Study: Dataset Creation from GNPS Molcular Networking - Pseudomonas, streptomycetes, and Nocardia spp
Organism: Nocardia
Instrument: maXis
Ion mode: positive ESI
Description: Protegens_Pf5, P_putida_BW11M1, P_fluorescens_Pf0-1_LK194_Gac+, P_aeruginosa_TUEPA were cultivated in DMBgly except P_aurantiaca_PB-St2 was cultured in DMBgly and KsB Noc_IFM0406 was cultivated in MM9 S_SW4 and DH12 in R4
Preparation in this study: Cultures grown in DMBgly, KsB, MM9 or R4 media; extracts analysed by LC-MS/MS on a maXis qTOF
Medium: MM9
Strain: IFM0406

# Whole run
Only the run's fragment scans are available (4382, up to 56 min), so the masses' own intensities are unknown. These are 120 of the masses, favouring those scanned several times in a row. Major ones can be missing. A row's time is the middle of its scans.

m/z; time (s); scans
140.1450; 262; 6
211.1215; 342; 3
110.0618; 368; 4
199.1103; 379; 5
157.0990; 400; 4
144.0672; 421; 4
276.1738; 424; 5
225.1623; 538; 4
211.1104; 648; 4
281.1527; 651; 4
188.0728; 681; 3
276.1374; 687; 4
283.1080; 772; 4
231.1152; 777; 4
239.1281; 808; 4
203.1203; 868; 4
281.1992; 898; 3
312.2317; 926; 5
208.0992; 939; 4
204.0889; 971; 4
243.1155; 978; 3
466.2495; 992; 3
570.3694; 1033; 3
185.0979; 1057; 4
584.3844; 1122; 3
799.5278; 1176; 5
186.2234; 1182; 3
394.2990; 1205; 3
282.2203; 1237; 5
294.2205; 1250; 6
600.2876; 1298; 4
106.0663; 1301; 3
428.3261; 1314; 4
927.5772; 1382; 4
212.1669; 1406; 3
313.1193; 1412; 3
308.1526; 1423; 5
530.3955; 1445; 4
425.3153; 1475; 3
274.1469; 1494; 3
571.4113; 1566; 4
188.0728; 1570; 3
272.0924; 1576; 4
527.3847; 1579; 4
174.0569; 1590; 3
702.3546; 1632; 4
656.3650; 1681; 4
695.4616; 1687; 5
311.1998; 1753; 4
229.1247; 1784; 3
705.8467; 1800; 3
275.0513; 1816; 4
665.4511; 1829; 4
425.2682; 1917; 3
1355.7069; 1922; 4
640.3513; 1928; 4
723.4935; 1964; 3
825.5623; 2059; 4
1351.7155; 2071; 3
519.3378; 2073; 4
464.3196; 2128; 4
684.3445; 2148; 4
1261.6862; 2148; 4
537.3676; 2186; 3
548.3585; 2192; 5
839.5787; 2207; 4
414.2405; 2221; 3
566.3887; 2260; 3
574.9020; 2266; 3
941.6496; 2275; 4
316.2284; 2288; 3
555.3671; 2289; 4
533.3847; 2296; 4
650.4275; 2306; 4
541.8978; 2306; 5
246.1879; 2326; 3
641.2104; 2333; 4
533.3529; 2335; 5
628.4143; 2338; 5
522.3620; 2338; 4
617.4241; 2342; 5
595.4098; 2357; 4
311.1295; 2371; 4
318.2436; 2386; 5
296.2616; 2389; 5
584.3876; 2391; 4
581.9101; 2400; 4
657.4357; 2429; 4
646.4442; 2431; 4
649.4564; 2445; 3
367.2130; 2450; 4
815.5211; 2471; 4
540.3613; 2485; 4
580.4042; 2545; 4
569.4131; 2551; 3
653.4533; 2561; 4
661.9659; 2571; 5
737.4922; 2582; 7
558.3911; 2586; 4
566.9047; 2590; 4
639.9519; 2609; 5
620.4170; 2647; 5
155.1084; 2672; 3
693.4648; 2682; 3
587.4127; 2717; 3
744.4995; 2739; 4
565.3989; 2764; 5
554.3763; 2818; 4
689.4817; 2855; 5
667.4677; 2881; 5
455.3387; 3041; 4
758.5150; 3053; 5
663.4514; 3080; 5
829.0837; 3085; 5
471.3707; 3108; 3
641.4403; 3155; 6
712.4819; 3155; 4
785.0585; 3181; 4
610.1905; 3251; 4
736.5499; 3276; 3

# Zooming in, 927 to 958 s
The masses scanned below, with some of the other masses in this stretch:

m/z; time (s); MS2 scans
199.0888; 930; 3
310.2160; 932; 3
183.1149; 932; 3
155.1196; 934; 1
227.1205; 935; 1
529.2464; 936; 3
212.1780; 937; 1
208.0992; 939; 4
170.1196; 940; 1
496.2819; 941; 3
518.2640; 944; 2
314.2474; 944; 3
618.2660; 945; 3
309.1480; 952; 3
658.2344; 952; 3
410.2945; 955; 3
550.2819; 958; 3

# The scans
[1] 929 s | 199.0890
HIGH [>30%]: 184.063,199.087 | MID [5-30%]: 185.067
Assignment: C12H11N2O+; most likely C12H10N2O as [M+H]+. No structure assigned.
Structure candidates for C12H10N2O [M+H]+, most likely first: Harmol, Cc1[nH]ccc2c1[nH]c1cc(=O)ccc12: 0.06; 5-methoxy-9H-pyrido[3,4-b]indole, COc1cccc2[nH]c3cnccc3c12: 0.04; 9-methoxy-5H-pyrido[4,3-b]indole, COc1cccc2[nH]c3ccncc3c12: 0.03; not listed: 0.87
Fragment ions: 184.063: C11H8N2O+•; 199.087: C12H11N2O+ (precursor)

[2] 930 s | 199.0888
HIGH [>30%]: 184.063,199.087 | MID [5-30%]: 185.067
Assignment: C12H11N2O+; most likely C12H10N2O as [M+H]+. No structure assigned.
Structure candidates for C12H10N2O [M+H]+, most likely first: Harmol, Cc1[nH]ccc2c1[nH]c1cc(=O)ccc12: 0.06; 5-methoxy-9H-pyrido[3,4-b]indole, COc1cccc2[nH]c3cnccc3c12: 0.04; 9-methoxy-5H-pyrido[4,3-b]indole, COc1cccc2[nH]c3ccncc3c12: 0.03; not listed: 0.87
Fragment ions: 184.063: C11H8N2O+•; 199.087: C12H11N2O+ (precursor)

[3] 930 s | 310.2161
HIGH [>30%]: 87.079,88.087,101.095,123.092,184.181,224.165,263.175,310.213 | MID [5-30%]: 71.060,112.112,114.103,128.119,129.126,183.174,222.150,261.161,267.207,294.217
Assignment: Formula candidates: C16H28N3O3+, score 0.46. Mass differences fit HNCO to 267.207. Fragments with one fitting formula: 112.112 C7H14N+, 88.087 C3H10N3+, 71.060 C3H7N2+.

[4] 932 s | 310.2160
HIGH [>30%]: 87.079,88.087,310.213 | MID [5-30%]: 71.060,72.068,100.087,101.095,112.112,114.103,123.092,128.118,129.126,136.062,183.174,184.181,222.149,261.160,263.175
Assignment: Formula candidates: C16H28N3O3+, score 0.83. Top candidate: [M+H]+ of C16H27N3O3. Under C16H28N3O3+: fragment formulas: 263.175 C15H23N2O2+, 261.160 C15H21N2O2+, 222.149 C13H20NO2+, 184.181 C10H22N3+, 183.174 C12H23O+, 128.118 C6H14N3+, 123.092 C7H11N2+, 114.103 C5H12N3+, 112.112 C7H14N+, 100.087 C4H10N3+, 88.087 C3H10N3+, 71.060 C3H7N2+.

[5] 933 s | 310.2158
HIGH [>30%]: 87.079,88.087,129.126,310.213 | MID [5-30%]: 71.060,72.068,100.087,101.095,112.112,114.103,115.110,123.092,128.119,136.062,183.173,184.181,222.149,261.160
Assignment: Formula candidates: C16H28N3O3+, score 0.85. Top candidate: [M+H]+ of C16H27N3O3. Under C16H28N3O3+: assigned ions: 261.160 C15H21N2O2+, 222.149 C13H20NO2+, 184.181 C10H22N3+, 128.119 C6H14N3+, 123.092 C7H11N2+, 114.103 C5H12N3+, 112.112 C7H14N+, 100.087 C4H10N3+, 88.087 C3H10N3+, 71.060 C3H7N2+.

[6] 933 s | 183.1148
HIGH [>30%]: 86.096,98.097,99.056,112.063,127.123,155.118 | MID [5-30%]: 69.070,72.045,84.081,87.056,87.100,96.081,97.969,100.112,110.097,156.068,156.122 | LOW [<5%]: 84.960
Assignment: The ion is C9H15N2O2+.
Structure candidates for C9H14N2O2 [M+H]+, most likely first: Cyclo(dehydroala-Leu), C=C1NC(=O)C(CC(C)C)NC1=O: 0.22; Cyclo-(dehydroAla-Ile), C=C1NC(=O)C(C(C)CC)NC1=O: 0.04; not listed: 0.74
Fragment ions: 69.070: C5H9+ (C4H6N2O2 lost); 72.045: C3H6NO+ (C6H9NO lost); 84.081: C5H10N+ (C4H5NO2 lost); 86.096: C5H12N+ (C4H3NO2 lost); 87.056: C3H7N2O+ (C6H8O lost); 96.081: C6H10N+ (C3H5NO2 lost); 98.097: C6H12N+ (C3H3NO2 lost); 99.056: C4H7N2O+ (C5H8O lost); 100.112: C6H14N+ (C3HNO2 lost); 110.097: C7H12N+ (C2H3NO2 lost); 127.123: C7H15N2+ (C2O2 lost); 155.118: C8H15N2O+ (CO lost)

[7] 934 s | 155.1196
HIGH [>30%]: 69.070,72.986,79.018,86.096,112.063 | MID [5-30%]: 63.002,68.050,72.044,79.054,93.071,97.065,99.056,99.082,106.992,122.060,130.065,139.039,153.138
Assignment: Ion formula probably C8H15N2O+.
Structure candidates for C8H14N2O [M+H]+, most likely first: 3-(tert-butyl)-1-methyl-4,5-dihydro-1H-pyrazol-5-one, CN1N=C(C(C)(C)C)CC1=O: 0.10; 2,4-dimethyl-4-propyl-1H-imidazol-5-one, CCCC1(C)N=C(C)NC1=O: 0.10; not listed: 0.80
Fragment ions: 68.050: C4H6N+ (C4H9NO lost); 69.070: C5H9+ (C3H6N2O lost); 72.044: C3H6NO+ (C5H9N lost); 79.018: C5H3O+; 79.054: C6H7+ (C2H8N2O lost); 86.096: C5H12N+ (C3H3NO lost); 93.071: C7H9+ (CH6N2O lost); 97.065: C6H9O+ (C2H6N2 lost); 99.056: C4H7N2O+ (C4H8 lost)

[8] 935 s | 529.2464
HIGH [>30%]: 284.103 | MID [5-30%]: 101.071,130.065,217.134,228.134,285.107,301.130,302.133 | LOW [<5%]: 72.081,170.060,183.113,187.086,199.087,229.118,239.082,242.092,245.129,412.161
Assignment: C25H33N6O7+; most likely C25H32N6O7 as [M+H]+. No structure assigned.
Fragment ions: 101.071: C4H9N2O+; 130.065: C9H8N+; 217.134: C13H17N2O+; 228.134: C10H18N3O3+; 242.092: C13H12N3O2+; 284.103: C15H14N3O3+

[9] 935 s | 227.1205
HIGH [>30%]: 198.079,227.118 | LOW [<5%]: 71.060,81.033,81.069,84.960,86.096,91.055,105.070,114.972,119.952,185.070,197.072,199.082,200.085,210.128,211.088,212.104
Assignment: Ion formula probably C14H15N2O+.
Fragment ions: 91.055: C7H7+ (C7H8N2O lost); 105.070: C8H9+ (C6H6N2O lost); 198.079: C12H10N2O+•; 227.118: C14H15N2O+ (precursor)

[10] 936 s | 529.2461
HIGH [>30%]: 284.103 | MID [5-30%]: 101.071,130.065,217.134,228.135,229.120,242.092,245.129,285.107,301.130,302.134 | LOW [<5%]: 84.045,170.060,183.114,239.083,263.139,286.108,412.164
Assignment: C25H33N6O7+; most likely C25H32N6O7 as [M+H]+. No structure assigned.
Fragment ions: 101.071: C4H9N2O+; 130.065: C9H8N+; 217.134: C13H17N2O+; 228.135: C10H18N3O3+; 239.083: C14H11N2O2+; 242.092: C13H12N3O2+; 245.129: C14H17N2O2+; 284.103: C15H14N3O3+

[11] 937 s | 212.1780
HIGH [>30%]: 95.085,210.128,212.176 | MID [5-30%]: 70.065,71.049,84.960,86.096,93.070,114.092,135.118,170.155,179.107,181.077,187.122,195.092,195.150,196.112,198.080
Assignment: Ion formula probably C11H22N3O+.
Structure candidates for C11H21N3O [M+H]+, most likely first: 6-epi-monanchorin, CCCCCC1OC2CCC1NC(=N)N2: 0.08; [(Z)-(5-methyl-2-propan-2-ylcyclohexylidene)amino]urea, CC1CCC(C(C)C)C(=NNC(N)=O)C1: 0.04; not listed: 0.88
Fragment ions: 70.065: C4H8N+ (C7H14N2O lost); 71.049: C4H7O+ (C7H15N3 lost); 86.096: C5H12N+ (C6H10N2O lost); 93.070: C7H9+ (C4H13N3O lost); 95.085: C7H11+ (C4H11N3O lost); 114.092: C6H12NO+ (C5H10N2 lost); 135.118: C10H15+ (CH7N3O lost); 195.150: C11H19N2O+ (NH3 lost); 212.176: C11H22N3O+ (precursor)

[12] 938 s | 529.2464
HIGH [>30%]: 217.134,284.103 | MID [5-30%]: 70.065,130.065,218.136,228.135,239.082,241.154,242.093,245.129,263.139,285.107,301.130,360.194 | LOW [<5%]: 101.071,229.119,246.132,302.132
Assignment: Fragments with one fitting formula: 130.065 C9H8N+, 70.065 C4H8N+.

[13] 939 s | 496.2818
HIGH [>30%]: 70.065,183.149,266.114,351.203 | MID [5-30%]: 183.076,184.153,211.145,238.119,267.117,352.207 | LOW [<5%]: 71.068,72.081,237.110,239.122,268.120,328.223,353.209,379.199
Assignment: C23H38N5O7+; most likely C23H37N5O7 as [M+H]+. No structure assigned.
Structure candidates for C23H37N5O7 [M+H]+, most likely first: CCC(C)C(NC(=O)C1CCCN1C(=O)CNC(=O)C1CCC(=O)N1)C(=O)NC(C(=O)O)C(C)C (in silico): 0.08; CC(C)CC(NC(=O)C1CCCN1C(=O)CNC(=O)C1CCC(=O)N1)C(=O)NC(C(=O)O)C(C)C (in silico): 0.06; not listed: 0.86
Fragment ions: 70.065: C4H8N+; 183.076: C8H11N2O3+; 183.149: C10H19N2O+; 211.145: C11H19N2O2+; 238.119: C11H16N3O3+; 266.114: C12H16N3O4+; 351.203: C17H27N4O4+ (C6H11NO3 lost)

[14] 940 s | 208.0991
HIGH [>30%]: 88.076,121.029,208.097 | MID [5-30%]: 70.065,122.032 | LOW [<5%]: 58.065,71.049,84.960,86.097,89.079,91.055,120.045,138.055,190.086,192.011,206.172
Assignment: C11H14NO3+; most likely C11H13NO3 as [M+H]+. No structure assigned.
Fragment ions: 70.065: C4H8N+ (C7H6O3 lost); 88.076: C4H10NO+ (C7H4O2 lost); 121.029: C7H5O2+ (C4H9NO lost); 208.097: C11H14NO3+ (precursor)

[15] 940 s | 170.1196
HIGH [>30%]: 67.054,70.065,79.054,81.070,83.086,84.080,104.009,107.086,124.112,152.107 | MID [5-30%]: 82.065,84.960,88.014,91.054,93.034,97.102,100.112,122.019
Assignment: The ion is C9H16NO2+.
Fragment ions: 67.054: C5H7+ (C4H9NO2 lost); 70.065: C4H8N+ (C5H8O2 lost); 79.054: C6H7+ (C3H9NO2 lost); 81.070: C6H9+ (C3H7NO2 lost); 82.065: C5H8N+ (C4H8O2 lost); 83.086: C6H11+ (C3H5NO2 lost); 84.080: C5H10N+ (C4H6O2 lost); 91.054: C7H7+; 93.034: C6H5O+; 97.102: C7H13+ (C2H3NO2 lost); 100.112: C6H14N+ (C3H2O2 lost); 107.086: C8H11+ (CH5NO2 lost); 124.112: C8H14N+ (CH2O2 lost); 152.107: C9H14NO+ (H2O lost)

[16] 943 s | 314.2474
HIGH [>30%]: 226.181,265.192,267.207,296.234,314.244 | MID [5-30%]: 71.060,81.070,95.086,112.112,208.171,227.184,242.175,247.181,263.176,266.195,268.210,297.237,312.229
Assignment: Formula candidates: C16H32N3O3+, score 0.85. Top candidate: [M+H]+ of C16H31N3O3. Under C16H32N3O3+: peaks explained: 296.234 C16H30N3O2+, 267.207 C15H27N2O2+, 265.192 C15H25N2O2+, 247.181 C15H23N2O+, 242.175 C13H24NO3+, 226.181 C13H24NO2+, 208.171 C13H22NO+, 112.112 C7H14N+, 95.086 C7H11+, 81.070 C6H9+, 71.060 C3H7N2+. Mass differences fit H2O to 296.234.

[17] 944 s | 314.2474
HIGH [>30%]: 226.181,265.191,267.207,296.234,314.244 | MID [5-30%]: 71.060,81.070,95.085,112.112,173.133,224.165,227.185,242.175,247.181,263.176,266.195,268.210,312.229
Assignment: Formula candidates: C16H32N3O3+, score 0.83. Top candidate: [M+H]+ of C16H31N3O3. Under C16H32N3O3+: assigned product ions: 296.234 C16H30N3O2+, 267.207 C15H27N2O2+, 265.191 C15H25N2O2+, 247.181 C15H23N2O+, 242.175 C13H24NO3+, 226.181 C13H24NO2+, 224.165 C13H22NO2+, 173.133 C13H17+, 112.112 C7H14N+, 95.085 C7H11+, 81.070 C6H9+, 71.060 C3H7N2+. Mass differences fit H2O to 296.234.

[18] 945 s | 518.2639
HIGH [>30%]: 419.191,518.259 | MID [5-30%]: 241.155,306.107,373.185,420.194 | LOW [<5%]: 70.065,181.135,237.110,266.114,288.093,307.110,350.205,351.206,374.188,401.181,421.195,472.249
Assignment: Appears at about the same time as scan 13, and together they fit one molecule, C23H37N5O7, as [M+H]+ there and [M+Na]+ here. So this ion is probably C23H37N5NaO7+.
Structure candidates for C23H37N5O7 [M+Na]+, most likely first: CCC(C)C(NC(=O)C1CCCN1C(=O)CNC(=O)C1CCC(=O)N1)C(=O)NC(C(=O)O)C(C)C (in silico): 0.15; CC(C)CC(NC(=O)C1CCCN1C(=O)CNC(=O)C1CCC(=O)N1)C(=O)NC(C(=O)O)C(C)C (in silico): 0.07; not listed: 0.78

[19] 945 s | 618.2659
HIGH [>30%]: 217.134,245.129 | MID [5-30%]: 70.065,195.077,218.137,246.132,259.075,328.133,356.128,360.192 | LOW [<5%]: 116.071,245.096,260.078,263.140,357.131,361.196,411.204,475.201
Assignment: C29H40N5O8S+; most likely C29H39N5O8S as [M+H]+. No structure assigned.
Structure candidates for C29H39N5O8S [M+H]+, most likely first: CS(=O)CCC(NC(=O)C1CCC(=O)N1)C(=O)N1CCCC1C(=O)NC(Cc1ccccc1)C(=O)N1CCCC1C(=O)O (in silico): 0.14; not listed: 0.86
Fragment ions: 70.065: C4H8N+; 195.077: C9H11N2O3+; 217.134: C13H17N2O+; 245.129: C14H17N2O2+; 356.128: C15H22N3O5S+

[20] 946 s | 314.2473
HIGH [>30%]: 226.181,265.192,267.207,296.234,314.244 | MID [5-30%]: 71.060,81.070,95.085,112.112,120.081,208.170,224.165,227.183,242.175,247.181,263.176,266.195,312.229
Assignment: Formula candidates: C16H32N3O3+, score 0.90. Top candidate: [M+H]+ of C16H31N3O3. Under C16H32N3O3+: fragment formulas: 296.234 C16H30N3O2+, 267.207 C15H27N2O2+, 265.192 C15H25N2O2+, 247.181 C15H23N2O+, 242.175 C13H24NO3+, 226.181 C13H24NO2+, 224.165 C13H22NO2+, 208.170 C13H22NO+, 120.081 C8H10N+, 112.112 C7H14N+, 95.085 C7H11+, 81.070 C6H9+, 71.060 C3H7N2+. Mass differences fit H2O to 296.234.

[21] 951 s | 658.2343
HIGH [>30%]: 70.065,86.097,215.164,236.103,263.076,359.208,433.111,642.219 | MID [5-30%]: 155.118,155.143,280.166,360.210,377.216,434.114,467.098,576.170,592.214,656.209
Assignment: Fragments with one fitting formula: 86.097 C5H12N+, 70.065 C4H8N+. Possible markers: 86.097 (leucine or isoleucine immonium), 70.065 (proline immonium).

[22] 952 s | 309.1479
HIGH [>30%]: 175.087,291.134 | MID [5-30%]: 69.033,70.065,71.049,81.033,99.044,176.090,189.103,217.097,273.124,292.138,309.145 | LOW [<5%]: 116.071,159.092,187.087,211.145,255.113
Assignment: C15H21N2O5+; most likely C15H20N2O5 as [M+H]+. No structure assigned.
Structure candidates for C15H20N2O5 [M+H]+, most likely first: Cc1cc2ncc(=O)n(CC(O)C(O)C(O)CO)c2cc1C: 0.44; not listed: 0.56
Fragment ions: 69.033: C4H5O+; 70.065: C4H8N+; 71.049: C4H7O+; 81.033: C5H5O+; 99.044: C5H7O2+; 175.087: C10H11N2O+ (C5H10O4 lost); 189.103: C11H13N2O+ (C4H8O4 lost); 211.145: C11H19N2O2+ (C4H2O3 lost); 217.097: C12H13N2O2+ (C3H8O3 lost); 255.113: C15H15N2O2+ (3 H2O lost); 273.124: C15H17N2O3+ (2 H2O lost); 291.134: C15H19N2O4+ (H2O lost); 309.145: C15H21N2O5+ (precursor)

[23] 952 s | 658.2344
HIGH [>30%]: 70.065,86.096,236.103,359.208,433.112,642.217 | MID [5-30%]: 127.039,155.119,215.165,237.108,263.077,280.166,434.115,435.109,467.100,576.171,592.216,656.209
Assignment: Fragments with one fitting formula: 155.119 C8H15N2O+, 86.096 C5H12N+, 70.065 C4H8N+. Possible markers: 86.096 (leucine or isoleucine immonium), 70.065 (proline immonium).

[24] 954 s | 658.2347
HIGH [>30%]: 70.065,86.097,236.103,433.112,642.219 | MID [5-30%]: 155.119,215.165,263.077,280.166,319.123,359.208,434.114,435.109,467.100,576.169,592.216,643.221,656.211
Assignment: Formula candidates: C36H36NO11+, score 0.26. Fragments with one fitting formula: 155.119 C8H15N2O+, 86.097 C5H12N+, 70.065 C4H8N+. Possible markers: 86.097 (leucine or isoleucine immonium), 70.065 (proline immonium).

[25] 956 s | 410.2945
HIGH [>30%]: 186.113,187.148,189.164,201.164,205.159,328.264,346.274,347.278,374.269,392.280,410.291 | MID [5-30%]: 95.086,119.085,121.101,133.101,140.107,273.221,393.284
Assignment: C23H40NO5+; most likely C23H39NO5 as [M+H]+. No structure assigned.
Fragment ions: 95.086: C7H11+; 119.085: C9H11+; 121.101: C9H13+; 133.101: C10H13+; 140.107: C8H14NO+; 186.113: C9H16NO3+; 187.148: C14H19+; 189.164: C14H21+; 201.164: C15H21+; 205.159: C14H21O+; 273.221: C19H29O+ (C4H11NO4 lost); 328.264: C22H34NO+; 346.274: C22H36NO2+ (CH2O2 + H2O lost); 374.269: C23H36NO3+ (2 H2O lost); 392.280: C23H38NO4+ (H2O lost); 410.291: C23H40NO5+ (precursor)

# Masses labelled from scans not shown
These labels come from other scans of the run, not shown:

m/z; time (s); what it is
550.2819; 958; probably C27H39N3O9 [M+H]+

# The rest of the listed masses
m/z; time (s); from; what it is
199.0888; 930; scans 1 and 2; probably C12H10N2O [M+H]+
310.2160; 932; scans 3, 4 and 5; unknown
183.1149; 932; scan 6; C9H15N2O2+
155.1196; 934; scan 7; tentatively C8H15N2O+
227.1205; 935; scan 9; tentatively C14H15N2O+
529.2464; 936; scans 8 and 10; probably C25H32N6O7 [M+H]+
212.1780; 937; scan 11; tentatively C11H22N3O+
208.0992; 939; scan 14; probably C11H13NO3 [M+H]+
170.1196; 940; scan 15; C9H16NO2+
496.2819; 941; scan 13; probably C23H37N5O7 [M+H]+
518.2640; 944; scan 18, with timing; probably [M+Na]+ of the molecule that gives 496.2819 (C23H37N5O7)
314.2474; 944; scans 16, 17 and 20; unknown
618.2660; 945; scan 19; probably C29H39N5O8S [M+H]+
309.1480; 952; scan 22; probably C15H20N2O5 [M+H]+
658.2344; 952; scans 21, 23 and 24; unknown
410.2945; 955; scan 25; probably C23H39NO5 [M+H]+

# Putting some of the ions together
- At 941 s, 2 masses probably come from one molecule, C23H37N5O7: 496.2819 [M+H]+ and 518.2640 [M+Na]+.